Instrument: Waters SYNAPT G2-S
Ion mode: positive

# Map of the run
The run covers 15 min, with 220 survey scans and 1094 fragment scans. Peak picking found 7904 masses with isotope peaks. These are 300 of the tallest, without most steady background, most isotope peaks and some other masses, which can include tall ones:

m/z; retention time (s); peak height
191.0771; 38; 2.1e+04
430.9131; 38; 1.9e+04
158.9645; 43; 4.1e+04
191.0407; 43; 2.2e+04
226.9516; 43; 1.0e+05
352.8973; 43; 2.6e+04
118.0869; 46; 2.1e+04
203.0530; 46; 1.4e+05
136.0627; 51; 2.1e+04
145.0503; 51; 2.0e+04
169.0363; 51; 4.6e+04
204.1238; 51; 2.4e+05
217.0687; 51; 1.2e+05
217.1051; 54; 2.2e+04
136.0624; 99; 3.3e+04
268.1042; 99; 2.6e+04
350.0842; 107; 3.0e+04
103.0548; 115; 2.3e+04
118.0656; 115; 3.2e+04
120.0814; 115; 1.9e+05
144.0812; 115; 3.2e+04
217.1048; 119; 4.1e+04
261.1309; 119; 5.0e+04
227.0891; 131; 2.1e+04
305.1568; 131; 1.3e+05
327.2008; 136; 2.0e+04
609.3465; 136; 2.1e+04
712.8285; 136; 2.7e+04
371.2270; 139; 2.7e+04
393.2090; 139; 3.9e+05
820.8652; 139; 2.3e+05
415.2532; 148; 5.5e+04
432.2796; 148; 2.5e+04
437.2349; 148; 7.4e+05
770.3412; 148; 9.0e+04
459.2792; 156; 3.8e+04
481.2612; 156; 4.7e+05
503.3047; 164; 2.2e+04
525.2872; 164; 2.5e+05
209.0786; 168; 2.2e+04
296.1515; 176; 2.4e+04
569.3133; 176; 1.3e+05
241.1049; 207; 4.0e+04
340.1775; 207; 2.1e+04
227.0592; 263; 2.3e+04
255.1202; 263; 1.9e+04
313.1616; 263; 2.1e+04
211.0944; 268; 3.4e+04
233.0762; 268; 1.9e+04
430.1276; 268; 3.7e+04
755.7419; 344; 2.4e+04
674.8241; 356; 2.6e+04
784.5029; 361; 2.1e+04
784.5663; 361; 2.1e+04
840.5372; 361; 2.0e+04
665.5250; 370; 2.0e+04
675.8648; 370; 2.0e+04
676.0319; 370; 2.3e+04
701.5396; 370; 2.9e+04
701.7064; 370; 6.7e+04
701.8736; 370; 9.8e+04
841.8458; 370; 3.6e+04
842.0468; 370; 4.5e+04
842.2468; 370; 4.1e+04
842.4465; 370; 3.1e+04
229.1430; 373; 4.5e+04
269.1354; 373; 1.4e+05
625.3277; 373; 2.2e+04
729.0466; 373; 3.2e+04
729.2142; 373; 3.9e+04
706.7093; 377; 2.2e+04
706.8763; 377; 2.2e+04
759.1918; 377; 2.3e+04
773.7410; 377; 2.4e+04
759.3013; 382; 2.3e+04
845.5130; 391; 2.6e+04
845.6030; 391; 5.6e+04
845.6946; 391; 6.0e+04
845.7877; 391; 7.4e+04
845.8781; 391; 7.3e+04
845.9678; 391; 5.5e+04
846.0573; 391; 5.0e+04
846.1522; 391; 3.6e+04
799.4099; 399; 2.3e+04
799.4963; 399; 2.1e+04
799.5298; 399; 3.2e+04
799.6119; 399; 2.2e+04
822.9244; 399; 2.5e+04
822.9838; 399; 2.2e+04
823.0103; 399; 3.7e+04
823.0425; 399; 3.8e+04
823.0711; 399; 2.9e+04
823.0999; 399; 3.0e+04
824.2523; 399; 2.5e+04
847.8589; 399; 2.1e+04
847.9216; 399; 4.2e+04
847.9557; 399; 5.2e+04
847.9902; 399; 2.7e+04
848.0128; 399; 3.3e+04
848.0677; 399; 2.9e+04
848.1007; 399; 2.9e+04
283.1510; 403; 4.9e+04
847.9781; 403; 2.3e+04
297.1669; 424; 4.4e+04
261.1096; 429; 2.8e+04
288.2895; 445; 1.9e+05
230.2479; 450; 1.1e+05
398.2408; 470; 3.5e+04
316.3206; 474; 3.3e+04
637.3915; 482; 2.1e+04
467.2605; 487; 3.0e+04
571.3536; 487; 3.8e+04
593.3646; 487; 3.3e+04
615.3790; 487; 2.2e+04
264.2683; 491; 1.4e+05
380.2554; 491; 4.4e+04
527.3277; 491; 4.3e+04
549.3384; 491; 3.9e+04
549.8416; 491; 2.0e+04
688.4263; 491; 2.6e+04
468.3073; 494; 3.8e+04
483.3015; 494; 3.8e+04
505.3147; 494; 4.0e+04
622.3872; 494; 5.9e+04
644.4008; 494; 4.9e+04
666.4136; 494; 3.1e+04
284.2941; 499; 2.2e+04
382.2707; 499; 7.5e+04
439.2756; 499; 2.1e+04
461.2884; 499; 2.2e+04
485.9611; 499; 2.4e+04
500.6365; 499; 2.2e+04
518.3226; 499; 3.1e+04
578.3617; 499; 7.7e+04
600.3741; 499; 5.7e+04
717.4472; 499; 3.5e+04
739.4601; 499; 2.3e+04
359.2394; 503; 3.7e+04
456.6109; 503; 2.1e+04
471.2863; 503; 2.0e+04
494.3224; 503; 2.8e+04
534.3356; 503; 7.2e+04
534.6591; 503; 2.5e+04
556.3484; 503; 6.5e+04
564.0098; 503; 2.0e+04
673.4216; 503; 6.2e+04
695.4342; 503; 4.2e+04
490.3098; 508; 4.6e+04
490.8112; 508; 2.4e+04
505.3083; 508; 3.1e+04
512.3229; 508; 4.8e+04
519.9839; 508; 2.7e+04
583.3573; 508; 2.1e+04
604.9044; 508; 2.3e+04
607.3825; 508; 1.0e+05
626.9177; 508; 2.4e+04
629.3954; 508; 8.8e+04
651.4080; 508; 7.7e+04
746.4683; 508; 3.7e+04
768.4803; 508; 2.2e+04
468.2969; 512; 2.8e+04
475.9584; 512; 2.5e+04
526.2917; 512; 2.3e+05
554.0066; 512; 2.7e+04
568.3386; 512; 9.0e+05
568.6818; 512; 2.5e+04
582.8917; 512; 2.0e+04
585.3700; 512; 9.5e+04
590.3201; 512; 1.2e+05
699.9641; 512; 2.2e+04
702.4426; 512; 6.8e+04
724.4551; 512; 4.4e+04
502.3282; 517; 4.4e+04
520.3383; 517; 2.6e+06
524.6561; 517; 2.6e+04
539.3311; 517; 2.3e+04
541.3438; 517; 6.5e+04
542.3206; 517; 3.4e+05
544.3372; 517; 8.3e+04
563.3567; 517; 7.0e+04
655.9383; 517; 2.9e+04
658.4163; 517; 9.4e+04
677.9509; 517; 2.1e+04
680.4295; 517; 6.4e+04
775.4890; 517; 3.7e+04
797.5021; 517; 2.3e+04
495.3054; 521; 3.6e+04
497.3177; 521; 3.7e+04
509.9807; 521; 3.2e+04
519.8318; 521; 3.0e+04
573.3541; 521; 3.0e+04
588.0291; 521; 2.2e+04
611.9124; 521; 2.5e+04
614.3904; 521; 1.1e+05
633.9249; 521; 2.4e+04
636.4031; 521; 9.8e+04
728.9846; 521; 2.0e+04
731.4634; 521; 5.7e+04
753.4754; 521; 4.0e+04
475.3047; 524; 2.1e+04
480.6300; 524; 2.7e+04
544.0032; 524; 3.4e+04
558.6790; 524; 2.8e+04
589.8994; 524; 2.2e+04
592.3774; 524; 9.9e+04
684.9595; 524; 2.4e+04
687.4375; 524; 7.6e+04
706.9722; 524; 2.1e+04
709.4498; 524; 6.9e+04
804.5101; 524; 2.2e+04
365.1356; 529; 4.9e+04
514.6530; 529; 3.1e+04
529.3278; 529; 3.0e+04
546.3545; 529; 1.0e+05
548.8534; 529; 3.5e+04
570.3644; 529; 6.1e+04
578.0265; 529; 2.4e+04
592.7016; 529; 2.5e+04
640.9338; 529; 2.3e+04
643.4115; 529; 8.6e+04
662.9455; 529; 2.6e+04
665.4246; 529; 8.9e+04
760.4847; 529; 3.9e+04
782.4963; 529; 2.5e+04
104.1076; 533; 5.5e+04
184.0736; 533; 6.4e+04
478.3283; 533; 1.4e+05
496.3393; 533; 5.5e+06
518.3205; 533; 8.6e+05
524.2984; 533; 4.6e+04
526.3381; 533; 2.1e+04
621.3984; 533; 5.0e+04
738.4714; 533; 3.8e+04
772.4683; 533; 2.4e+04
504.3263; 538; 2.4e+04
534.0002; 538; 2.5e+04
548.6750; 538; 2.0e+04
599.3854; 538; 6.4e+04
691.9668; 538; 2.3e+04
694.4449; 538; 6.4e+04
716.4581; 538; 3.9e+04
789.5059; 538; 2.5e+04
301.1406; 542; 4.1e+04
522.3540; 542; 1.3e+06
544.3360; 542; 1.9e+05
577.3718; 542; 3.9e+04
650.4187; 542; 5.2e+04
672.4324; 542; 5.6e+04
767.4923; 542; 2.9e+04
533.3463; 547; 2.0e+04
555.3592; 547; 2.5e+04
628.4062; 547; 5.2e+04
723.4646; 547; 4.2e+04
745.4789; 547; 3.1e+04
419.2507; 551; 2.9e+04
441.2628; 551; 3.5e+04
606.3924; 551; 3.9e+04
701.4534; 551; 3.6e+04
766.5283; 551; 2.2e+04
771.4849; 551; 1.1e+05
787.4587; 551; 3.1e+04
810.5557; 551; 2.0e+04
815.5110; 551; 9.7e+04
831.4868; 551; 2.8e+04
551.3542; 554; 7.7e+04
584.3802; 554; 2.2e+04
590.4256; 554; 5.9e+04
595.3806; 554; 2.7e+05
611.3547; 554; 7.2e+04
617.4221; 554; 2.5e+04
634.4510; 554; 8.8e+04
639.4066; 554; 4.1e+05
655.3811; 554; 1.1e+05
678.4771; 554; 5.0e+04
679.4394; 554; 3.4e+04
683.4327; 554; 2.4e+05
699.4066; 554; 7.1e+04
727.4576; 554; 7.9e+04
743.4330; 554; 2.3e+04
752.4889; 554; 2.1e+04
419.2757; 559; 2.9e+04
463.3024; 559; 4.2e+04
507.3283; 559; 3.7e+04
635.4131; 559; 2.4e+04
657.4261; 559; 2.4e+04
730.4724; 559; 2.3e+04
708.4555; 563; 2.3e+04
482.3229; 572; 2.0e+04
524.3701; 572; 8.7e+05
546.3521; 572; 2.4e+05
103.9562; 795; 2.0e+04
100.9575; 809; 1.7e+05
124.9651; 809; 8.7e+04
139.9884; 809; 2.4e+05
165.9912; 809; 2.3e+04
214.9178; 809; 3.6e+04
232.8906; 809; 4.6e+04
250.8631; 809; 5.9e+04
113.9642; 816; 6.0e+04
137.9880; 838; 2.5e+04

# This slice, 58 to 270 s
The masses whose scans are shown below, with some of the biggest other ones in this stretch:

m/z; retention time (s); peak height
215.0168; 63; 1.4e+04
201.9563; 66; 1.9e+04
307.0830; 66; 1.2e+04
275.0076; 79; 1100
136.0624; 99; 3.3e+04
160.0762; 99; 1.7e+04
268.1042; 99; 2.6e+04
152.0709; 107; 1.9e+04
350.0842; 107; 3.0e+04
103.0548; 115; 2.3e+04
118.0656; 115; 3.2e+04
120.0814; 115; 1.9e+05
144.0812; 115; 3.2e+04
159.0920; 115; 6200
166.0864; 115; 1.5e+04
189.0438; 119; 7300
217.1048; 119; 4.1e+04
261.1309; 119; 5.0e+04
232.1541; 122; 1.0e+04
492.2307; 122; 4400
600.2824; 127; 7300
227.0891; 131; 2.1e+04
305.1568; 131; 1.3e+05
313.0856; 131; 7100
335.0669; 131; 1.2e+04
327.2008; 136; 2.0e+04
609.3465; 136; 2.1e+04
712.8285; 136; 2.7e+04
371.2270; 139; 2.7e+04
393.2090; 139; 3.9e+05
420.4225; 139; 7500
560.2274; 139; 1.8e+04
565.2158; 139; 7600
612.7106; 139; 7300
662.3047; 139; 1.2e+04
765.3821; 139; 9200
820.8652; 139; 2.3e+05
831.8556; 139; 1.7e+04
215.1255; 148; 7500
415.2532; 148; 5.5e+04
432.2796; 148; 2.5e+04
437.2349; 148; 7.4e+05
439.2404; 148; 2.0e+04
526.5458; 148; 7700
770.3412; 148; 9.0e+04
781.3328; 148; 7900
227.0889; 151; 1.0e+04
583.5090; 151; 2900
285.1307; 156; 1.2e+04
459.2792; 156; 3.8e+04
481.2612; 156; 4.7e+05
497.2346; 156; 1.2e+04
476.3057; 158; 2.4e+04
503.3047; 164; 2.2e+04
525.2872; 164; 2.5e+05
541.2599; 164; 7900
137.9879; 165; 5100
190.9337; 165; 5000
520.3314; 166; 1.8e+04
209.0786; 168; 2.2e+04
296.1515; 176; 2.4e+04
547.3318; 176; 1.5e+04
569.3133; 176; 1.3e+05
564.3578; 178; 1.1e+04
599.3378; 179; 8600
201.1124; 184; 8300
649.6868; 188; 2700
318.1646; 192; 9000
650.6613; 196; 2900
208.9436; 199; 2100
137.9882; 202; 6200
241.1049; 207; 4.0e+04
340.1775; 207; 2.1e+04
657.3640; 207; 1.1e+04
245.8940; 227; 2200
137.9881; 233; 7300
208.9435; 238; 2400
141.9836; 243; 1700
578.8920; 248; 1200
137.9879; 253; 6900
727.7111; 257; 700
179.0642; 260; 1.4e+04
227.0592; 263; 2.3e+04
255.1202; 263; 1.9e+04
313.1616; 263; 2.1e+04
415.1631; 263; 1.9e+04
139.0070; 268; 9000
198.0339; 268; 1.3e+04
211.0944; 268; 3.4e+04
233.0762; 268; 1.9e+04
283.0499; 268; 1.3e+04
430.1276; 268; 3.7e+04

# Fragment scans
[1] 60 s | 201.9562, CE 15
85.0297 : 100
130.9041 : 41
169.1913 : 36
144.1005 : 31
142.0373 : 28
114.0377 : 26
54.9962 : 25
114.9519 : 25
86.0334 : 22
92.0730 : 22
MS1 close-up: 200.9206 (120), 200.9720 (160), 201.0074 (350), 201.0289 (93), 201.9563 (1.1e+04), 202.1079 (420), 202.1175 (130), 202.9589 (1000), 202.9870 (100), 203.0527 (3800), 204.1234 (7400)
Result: No annotation.

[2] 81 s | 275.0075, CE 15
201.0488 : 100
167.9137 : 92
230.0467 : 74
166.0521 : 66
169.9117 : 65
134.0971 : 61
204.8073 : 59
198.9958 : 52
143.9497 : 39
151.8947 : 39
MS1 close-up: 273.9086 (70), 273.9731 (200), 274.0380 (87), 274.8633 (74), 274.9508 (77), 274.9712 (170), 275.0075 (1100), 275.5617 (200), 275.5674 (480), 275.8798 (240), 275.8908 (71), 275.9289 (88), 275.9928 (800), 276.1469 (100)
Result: Unassigned. The spectrum may be mixed.

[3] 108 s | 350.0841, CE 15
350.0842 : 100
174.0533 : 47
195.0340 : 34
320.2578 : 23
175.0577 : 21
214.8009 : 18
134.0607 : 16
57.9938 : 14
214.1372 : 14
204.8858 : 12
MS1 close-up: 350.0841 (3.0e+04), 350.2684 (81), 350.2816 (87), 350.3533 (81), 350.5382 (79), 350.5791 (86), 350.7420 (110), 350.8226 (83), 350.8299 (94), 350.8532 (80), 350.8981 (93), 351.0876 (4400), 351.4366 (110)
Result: Precursor loses C6H8O6 to 174.0533.

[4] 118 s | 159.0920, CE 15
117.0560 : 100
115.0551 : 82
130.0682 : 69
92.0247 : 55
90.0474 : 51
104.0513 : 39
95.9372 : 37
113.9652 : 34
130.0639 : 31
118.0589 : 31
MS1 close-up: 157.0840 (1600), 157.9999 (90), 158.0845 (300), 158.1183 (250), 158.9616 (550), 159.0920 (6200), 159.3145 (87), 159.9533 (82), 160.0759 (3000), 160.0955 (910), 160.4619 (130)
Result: Ion formula C10H11N2+; adduct and structure open. A better scan would help confirm this. Some main peaks are unassigned, so the spectrum may be mixed.

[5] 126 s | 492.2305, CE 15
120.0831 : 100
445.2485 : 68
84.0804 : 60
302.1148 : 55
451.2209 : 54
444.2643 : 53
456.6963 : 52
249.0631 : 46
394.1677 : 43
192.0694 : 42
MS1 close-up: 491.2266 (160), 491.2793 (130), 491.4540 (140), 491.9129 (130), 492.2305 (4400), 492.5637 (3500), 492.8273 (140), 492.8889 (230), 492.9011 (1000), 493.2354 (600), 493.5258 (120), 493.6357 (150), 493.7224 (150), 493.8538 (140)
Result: Unknown. The spectrum may be mixed.

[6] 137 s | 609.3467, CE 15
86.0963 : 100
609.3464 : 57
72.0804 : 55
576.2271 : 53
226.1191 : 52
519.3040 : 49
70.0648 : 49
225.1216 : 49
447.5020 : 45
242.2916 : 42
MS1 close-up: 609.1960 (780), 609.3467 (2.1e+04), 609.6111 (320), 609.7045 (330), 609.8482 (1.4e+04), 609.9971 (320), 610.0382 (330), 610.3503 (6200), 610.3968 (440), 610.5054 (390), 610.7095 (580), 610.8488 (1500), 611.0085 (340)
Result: Not annotated.

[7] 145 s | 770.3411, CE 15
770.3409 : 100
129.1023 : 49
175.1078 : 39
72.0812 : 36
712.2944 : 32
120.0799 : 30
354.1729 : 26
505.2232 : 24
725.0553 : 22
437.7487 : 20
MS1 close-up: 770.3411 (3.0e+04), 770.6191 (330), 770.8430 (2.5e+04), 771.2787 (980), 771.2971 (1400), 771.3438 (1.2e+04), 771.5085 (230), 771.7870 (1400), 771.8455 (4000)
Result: Not annotated.

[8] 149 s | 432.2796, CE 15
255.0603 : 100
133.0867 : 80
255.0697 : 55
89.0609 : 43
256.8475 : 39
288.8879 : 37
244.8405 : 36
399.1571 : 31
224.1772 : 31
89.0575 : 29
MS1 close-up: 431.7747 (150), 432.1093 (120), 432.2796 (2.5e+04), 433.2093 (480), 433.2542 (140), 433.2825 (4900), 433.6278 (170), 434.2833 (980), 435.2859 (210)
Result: Ion formula C18H42NO10+; adduct and structure open. Another ion of the same compound would help confirm this. Some main peaks are unassigned, so the spectrum may be mixed.

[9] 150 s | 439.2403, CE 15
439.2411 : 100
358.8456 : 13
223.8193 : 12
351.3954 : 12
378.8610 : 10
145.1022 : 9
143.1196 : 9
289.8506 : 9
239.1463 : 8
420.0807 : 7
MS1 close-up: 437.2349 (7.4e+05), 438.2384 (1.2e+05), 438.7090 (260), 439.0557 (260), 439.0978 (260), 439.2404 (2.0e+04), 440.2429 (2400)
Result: Unassigned.

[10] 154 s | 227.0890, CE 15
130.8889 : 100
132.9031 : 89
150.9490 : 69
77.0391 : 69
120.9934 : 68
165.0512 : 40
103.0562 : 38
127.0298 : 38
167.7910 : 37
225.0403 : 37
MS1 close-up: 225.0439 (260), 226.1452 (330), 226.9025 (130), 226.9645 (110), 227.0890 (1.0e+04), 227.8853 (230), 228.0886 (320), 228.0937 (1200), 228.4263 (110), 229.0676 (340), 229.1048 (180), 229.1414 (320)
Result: Unknown.

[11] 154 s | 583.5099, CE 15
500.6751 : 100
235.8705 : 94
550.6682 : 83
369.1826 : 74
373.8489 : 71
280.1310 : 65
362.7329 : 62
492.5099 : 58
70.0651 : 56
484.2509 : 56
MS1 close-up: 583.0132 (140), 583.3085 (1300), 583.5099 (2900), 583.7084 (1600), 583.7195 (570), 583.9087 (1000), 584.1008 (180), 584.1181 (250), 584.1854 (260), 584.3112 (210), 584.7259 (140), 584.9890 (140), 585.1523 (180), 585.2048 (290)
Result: Unassigned. The spectrum may be mixed.

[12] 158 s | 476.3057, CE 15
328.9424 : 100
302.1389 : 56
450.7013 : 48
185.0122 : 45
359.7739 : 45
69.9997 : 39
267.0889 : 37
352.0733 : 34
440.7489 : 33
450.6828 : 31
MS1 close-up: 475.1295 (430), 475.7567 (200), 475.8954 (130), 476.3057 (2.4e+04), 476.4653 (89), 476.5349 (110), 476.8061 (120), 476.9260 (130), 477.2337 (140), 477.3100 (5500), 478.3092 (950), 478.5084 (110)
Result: Best ion formula, uncertain: C20H46NO11+. A better scan would help confirm this. Some main peaks are unassigned, so the spectrum may be mixed.

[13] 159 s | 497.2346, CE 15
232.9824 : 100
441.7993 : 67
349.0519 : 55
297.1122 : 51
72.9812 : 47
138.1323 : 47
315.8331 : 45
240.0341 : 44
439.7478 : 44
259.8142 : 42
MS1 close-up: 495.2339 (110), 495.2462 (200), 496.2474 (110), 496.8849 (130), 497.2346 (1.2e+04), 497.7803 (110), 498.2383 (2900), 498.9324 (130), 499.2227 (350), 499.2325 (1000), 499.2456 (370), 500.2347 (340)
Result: Best ion formula, uncertain: C20H42KO11+. Another ion of the same compound would help confirm this. Some main peaks are unassigned, so the spectrum may be mixed.

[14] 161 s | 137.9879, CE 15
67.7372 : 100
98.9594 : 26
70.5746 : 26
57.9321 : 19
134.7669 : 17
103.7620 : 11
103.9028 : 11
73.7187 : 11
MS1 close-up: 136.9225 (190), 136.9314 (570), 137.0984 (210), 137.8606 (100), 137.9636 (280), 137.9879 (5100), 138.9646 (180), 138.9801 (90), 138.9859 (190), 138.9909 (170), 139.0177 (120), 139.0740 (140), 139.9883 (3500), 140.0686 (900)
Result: Reads as inorganic or metal-containing ion. A better scan would help confirm this.

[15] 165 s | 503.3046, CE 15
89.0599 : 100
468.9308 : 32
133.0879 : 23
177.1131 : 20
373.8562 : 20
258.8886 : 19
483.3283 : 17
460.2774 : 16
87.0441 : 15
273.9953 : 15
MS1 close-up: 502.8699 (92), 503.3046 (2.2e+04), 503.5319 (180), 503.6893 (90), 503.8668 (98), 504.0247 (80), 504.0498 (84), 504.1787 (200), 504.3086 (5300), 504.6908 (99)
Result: [M+H]+ of C22H46O12, probably undecaethylene glycol, OCCOCCOCCOCCOCCOCCOCCOCCOCCOCCOCCO. Some main peaks are unassigned, so the spectrum may be mixed.

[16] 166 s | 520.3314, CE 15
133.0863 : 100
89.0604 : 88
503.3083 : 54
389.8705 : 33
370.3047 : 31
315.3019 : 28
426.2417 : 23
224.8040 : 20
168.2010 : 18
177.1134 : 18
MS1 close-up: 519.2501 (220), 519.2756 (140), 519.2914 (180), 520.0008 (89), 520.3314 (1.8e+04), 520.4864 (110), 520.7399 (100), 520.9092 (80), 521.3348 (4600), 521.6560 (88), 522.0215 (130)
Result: [M+NH4]+ of C22H46O12, probably undecaethylene glycol, OCCOCCOCCOCCOCCOCCOCCOCCOCCOCCOCCO.

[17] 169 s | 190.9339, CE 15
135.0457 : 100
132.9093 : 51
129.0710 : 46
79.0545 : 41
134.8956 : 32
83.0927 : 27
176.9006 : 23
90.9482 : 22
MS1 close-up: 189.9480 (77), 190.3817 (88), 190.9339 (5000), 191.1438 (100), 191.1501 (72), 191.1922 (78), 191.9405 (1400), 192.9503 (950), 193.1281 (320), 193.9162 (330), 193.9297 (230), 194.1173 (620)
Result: Reads as inorganic or metal-containing ion. A better scan would help confirm this.

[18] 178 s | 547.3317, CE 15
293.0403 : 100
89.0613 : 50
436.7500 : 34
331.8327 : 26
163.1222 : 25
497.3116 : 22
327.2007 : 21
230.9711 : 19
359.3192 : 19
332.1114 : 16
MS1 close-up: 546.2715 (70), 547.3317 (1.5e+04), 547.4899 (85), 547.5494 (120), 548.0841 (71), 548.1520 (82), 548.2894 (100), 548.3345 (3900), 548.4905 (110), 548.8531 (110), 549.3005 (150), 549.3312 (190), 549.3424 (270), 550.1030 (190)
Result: Ion formula C24H51O13+; adduct and structure open. A better scan would help confirm this. Some main peaks are unassigned, so the spectrum may be mixed.

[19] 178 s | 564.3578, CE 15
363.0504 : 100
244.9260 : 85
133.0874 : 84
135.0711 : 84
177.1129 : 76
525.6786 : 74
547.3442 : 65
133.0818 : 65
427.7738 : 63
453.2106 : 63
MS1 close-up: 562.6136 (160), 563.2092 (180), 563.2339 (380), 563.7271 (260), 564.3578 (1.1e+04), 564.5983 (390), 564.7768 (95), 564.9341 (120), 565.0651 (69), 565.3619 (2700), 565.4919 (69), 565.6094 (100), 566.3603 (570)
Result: Best ion formula, uncertain: C24H54NO13+. Some main peaks are unassigned, so the spectrum may be mixed.

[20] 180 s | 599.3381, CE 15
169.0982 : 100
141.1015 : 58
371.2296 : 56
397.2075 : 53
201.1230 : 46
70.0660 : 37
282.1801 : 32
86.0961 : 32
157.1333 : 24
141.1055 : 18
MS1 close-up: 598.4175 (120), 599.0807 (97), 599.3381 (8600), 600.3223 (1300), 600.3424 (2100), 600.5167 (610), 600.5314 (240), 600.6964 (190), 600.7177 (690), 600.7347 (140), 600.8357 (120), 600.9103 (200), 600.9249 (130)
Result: Best ion formula, uncertain: C27H47N6O9+.
Chance of each structure for C27H46N6O9 [M+H]+:
CCC(C)C(NC(=O)C(C)NC(=O)C1CCCN1C(=O)C(CC(=O)O)NC(=O)C(C)N)C(=O)NC(CC(C)C)C(=O)O (in silico): 0.05
CC(C)CC(NC(=O)C(CC(=O)O)NC(=O)C(CC(=O)N1CCCC1)NC(=O)C(NC(=O)NC(C)C)C(C)C)C(=O)O: 0.04
CCC(CC)NC(=O)NC(C)C(=O)NC(CC(=O)N1CCCC1)C(=O)NC(CC(=O)O)C(=O)NC(CC(C)C)C(=O)O: 0.03
none of these: 0.88
Peaks:
70.0660 = C4H8N+
86.0961 = C5H12N+
157.1333 = C8H17N2O+
169.0982 = C8H13N2O2+
201.1230 = C9H17N2O3+

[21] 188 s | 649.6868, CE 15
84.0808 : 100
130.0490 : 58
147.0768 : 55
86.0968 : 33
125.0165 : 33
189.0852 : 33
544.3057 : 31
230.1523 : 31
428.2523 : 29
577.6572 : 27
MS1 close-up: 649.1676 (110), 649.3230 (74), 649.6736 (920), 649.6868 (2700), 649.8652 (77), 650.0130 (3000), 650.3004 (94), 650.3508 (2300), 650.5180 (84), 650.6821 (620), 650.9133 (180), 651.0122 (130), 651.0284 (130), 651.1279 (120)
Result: Unassigned. The spectrum may be mixed.

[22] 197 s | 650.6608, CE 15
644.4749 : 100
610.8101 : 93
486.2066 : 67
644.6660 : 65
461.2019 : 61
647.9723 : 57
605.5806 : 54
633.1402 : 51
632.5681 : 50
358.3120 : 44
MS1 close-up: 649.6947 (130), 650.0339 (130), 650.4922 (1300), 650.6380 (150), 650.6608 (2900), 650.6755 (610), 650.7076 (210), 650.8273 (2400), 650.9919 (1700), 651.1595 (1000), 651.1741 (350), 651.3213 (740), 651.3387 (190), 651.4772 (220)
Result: Unknown. The spectrum may be mixed.

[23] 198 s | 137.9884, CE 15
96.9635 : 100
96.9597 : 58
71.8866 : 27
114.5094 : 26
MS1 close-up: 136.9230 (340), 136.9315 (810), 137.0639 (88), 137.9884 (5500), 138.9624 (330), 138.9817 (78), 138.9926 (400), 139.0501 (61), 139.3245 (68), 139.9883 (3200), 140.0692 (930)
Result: Reads as inorganic or metal-containing ion. A better scan would help confirm this.

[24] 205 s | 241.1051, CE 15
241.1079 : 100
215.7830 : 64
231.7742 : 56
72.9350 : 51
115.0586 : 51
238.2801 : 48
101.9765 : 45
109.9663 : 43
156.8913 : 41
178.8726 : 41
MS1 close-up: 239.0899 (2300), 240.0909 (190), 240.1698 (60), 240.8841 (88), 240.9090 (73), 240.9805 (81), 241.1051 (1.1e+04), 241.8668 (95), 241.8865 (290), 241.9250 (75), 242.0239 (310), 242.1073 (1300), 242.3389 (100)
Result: Unknown.

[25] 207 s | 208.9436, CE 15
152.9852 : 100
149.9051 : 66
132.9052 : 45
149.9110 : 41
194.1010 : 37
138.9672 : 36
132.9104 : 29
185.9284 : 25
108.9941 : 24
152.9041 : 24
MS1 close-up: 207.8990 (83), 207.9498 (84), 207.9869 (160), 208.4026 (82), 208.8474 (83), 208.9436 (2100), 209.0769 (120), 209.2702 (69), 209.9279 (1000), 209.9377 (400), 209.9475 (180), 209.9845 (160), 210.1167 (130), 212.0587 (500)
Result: Reads as inorganic or metal-containing ion. A better scan would help confirm this.

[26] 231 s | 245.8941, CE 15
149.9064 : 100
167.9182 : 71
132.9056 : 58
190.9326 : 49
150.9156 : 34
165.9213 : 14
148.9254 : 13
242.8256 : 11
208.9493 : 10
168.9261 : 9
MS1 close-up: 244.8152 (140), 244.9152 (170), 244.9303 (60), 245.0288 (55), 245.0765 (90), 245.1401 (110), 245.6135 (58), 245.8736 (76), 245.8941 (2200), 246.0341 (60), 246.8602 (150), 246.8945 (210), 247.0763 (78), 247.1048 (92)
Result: Reads as inorganic or metal-containing ion.

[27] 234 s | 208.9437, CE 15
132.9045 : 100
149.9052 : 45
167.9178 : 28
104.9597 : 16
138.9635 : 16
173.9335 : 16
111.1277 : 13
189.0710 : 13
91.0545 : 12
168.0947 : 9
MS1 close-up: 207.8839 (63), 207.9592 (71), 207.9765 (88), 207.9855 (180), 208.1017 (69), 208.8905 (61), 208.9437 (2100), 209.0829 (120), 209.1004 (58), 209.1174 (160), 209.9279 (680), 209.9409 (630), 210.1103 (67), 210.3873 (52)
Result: Reads as inorganic or metal-containing ion. A better scan would help confirm this.

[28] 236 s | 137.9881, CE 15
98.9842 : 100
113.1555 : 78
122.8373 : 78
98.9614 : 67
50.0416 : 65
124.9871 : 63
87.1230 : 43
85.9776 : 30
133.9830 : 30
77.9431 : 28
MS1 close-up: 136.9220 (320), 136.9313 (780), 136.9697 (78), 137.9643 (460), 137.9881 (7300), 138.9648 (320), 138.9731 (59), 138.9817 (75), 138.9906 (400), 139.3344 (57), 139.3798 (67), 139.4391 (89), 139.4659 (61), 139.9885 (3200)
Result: Reads as inorganic or metal-containing ion. A better scan would help confirm this.

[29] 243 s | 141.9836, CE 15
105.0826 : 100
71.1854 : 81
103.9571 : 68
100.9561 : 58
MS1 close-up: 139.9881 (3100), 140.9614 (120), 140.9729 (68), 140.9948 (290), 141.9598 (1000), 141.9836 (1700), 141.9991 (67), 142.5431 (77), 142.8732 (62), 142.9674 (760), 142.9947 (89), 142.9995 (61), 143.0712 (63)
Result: Reads as inorganic or metal-containing ion. A better scan would help confirm this. The spectrum may be mixed.

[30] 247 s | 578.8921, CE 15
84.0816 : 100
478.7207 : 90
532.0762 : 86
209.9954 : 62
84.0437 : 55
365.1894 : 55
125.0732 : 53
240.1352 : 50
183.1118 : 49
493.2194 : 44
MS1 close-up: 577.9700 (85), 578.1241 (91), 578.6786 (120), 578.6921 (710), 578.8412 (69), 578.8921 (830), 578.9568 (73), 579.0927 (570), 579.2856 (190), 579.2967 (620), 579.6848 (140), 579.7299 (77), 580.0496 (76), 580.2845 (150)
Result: No confident match or formula. The spectrum may be mixed.

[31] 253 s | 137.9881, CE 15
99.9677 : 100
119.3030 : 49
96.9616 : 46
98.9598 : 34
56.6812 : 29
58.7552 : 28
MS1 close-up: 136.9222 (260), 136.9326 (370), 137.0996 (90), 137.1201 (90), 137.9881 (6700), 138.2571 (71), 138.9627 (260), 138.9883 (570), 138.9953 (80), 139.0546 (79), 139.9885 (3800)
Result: Reads as inorganic or metal-containing ion. A better scan would help confirm this.

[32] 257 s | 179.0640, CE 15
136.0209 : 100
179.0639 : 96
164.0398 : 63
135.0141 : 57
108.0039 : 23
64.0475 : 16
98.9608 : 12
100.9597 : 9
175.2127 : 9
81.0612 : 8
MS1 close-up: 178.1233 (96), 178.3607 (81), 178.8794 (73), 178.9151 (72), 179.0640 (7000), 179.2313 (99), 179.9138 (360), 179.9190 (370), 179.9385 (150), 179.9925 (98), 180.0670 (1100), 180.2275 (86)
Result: Tentatively N,N-dimethyl-1,3-benzothiazol-2-amine, CN(C)c1nc2ccccc2s1 (C9H10N2S, [M+H]+). A better scan would help confirm this.
Chance of each structure for C9H10N2S [M+H]+:
N,N-dimethyl-1,3-benzothiazol-2-amine, CN(C)c1nc2ccccc2s1: 0.62
none of these: 0.38
Peaks:
108.0039 = C6H4S+•
135.0141 = C7H5NS+•
136.0209 = C7H6NS+ loss of C2H5N
164.0398 = C8H8N2S+•
179.0639 = C9H11N2S+ (precursor)

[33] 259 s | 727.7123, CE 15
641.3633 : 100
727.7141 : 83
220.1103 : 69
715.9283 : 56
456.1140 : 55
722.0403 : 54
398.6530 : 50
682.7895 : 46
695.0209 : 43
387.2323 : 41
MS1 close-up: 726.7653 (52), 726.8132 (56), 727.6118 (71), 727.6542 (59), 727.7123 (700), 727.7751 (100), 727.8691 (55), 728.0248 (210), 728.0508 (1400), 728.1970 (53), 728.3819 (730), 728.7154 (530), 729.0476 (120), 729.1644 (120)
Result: Unassigned. The spectrum may be mixed.

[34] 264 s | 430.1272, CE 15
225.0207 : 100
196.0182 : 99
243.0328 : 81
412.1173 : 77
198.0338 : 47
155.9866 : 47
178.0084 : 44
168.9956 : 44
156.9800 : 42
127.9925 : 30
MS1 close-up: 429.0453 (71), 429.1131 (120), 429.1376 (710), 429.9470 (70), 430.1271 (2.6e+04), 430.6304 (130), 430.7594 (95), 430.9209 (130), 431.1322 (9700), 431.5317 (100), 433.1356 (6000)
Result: Likely iron adduct ion: FeC18H30O8+.

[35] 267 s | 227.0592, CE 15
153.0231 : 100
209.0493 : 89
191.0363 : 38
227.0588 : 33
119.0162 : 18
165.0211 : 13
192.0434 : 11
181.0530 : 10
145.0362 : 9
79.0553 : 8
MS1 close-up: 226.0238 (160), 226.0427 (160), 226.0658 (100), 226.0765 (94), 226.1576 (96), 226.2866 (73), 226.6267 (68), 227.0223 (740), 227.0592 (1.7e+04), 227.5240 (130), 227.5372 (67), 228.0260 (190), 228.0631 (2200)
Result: C8H11N4O2S+; most likely C8H10N4O2S as [M+H]+. No structure assigned.
Chance of each structure for C8H10N4O2S [M+H]+:
OCC(O)CSc1ncnc2[nH]cnc12: 0.44
9-(1,3-dihydroxypropan-2-yl)-3H-purine-6-thione, OCC(CO)n1cnc2c(=S)nc[nH]c21: 0.04
none of these: 0.52
Peaks:
79.0553 = C6H7+ loss of C2H4N4O2S
119.0162 = C4H7O2S+ loss of C4H4N4
153.0231 = C5H5N4S+ loss of C3H6O2
209.0493 = C8H9N4OS+ loss of H2O
227.0588 = C8H11N4O2S+ (precursor)

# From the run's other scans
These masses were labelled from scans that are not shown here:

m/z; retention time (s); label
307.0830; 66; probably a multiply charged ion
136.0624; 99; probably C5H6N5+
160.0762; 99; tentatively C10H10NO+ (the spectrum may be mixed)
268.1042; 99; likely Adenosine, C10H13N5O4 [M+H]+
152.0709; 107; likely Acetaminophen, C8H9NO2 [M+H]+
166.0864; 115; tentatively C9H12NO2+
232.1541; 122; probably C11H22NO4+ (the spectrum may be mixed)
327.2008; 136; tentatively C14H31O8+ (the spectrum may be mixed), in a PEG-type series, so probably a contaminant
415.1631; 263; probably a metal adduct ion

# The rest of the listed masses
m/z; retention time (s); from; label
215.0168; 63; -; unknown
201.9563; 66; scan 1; unknown
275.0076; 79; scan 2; unknown
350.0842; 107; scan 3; unknown
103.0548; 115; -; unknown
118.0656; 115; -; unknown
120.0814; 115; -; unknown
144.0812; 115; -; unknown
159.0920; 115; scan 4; probably C10H11N2+ (the spectrum may be mixed)
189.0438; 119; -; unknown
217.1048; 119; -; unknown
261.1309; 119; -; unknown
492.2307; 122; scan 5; unknown
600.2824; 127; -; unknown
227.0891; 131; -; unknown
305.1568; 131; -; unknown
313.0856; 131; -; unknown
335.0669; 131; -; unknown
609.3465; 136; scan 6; unknown
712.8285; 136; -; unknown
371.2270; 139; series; probably a PEG-type polymer or detergent, in a series 44.026 Da apart in neutral mass
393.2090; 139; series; probably a PEG-type polymer or detergent, in a series 44.026 Da apart in neutral mass
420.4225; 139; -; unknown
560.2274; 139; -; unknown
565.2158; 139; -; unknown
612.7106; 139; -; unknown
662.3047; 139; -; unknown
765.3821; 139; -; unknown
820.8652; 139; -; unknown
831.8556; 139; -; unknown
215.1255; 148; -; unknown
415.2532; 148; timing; probably [M+H]+ of the molecule that gives 432.2796 (C18H38O10)
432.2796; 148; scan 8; probably C18H42NO10+ (the spectrum may be mixed), which with 415.2532 and 437.2349 fits [M+NH4]+ of C18H38O10
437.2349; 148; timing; probably [M+Na]+ of the molecule that gives 432.2796 (C18H38O10)
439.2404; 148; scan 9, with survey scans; probably an isotope peak of 437.2349
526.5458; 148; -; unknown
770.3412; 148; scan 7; unknown
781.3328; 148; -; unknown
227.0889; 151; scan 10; unknown
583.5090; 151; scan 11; unknown
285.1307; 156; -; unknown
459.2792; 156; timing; probably [M+H]+ of the molecule that gives 497.2346 (tentatively C20H42O11)
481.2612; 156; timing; probably [M+Na]+ of the molecule that gives 497.2346 (tentatively C20H42O11)
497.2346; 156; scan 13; tentatively C20H42KO11+ (the spectrum may be mixed), which with 459.2792 and 481.2612 fits [M+K]+ of C20H42O11
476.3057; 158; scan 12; tentatively C20H46NO11+ (the spectrum may be mixed)
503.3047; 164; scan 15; likely undecaethylene glycol, C22H46O12 [M+H]+ (the spectrum may be mixed), usually a lab contaminant
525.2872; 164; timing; probably [M+Na]+ of the molecule that gives 503.3047 (likely undecaethylene glycol), usually a lab contaminant
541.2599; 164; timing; probably [M+K]+ of the molecule that gives 503.3047 (likely undecaethylene glycol), usually a lab contaminant
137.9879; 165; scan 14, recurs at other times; probably an inorganic or metal-containing ion (perhaps background, or a peak's tail)
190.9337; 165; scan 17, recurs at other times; probably an inorganic or metal-containing ion (perhaps background, or a peak's tail)
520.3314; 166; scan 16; likely undecaethylene glycol, C22H46O12 [M+NH4]+, usually a lab contaminant
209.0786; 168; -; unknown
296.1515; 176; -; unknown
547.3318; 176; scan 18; probably C24H51O13+ (the spectrum may be mixed), in a PEG-type series, so probably a contaminant
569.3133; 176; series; probably a PEG-type polymer or detergent, in a series 44.026 Da apart in neutral mass
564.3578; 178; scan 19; tentatively C24H54NO13+ (the spectrum may be mixed)
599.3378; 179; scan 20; tentatively C27H47N6O9+
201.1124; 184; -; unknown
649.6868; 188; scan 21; unknown
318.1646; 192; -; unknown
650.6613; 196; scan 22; unknown
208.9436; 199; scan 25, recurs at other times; probably an inorganic or metal-containing ion (perhaps background, or a peak's tail)
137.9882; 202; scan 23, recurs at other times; probably an inorganic or metal-containing ion (perhaps background, or a peak's tail)
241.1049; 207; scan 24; unknown
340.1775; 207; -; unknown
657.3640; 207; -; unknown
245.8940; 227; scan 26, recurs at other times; probably an inorganic or metal-containing ion (perhaps background, or a peak's tail)
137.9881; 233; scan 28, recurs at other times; probably an inorganic or metal-containing ion (perhaps background, or a peak's tail)
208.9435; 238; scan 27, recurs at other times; probably an inorganic or metal-containing ion (perhaps background, or a peak's tail)
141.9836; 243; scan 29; probably an inorganic or metal-containing ion
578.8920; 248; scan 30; unknown
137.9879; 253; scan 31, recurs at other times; probably an inorganic or metal-containing ion (perhaps background, or a peak's tail)
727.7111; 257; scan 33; unknown
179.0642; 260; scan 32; tentatively N,N-dimethyl-1,3-benzothiazol-2-amine, C9H10N2S [M+H]+, usually a lab contaminant
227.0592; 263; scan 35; probably C8H10N4O2S [M+H]+
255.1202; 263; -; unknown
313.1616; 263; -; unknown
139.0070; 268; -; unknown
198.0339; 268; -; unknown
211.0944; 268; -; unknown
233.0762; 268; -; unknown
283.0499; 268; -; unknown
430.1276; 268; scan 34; probably an iron adduct ion

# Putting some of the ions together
- At 148 s, 3 masses probably come from one molecule, C18H38O10: 432.2796 [M+NH4]+, 415.2532 [M+H]+ and 437.2349 [M+Na]+.
- At 156 s, 3 masses probably come from one molecule, C20H42O11: 497.2346 [M+K]+, 459.2792 [M+H]+ and 481.2612 [M+Na]+.
- At 164 s, 3 masses probably come from one molecule, likely undecaethylene glycol (C22H46O12), usually a lab contaminant: 503.3047 [M+H]+, 525.2872 [M+Na]+ and 541.2599 [M+K]+.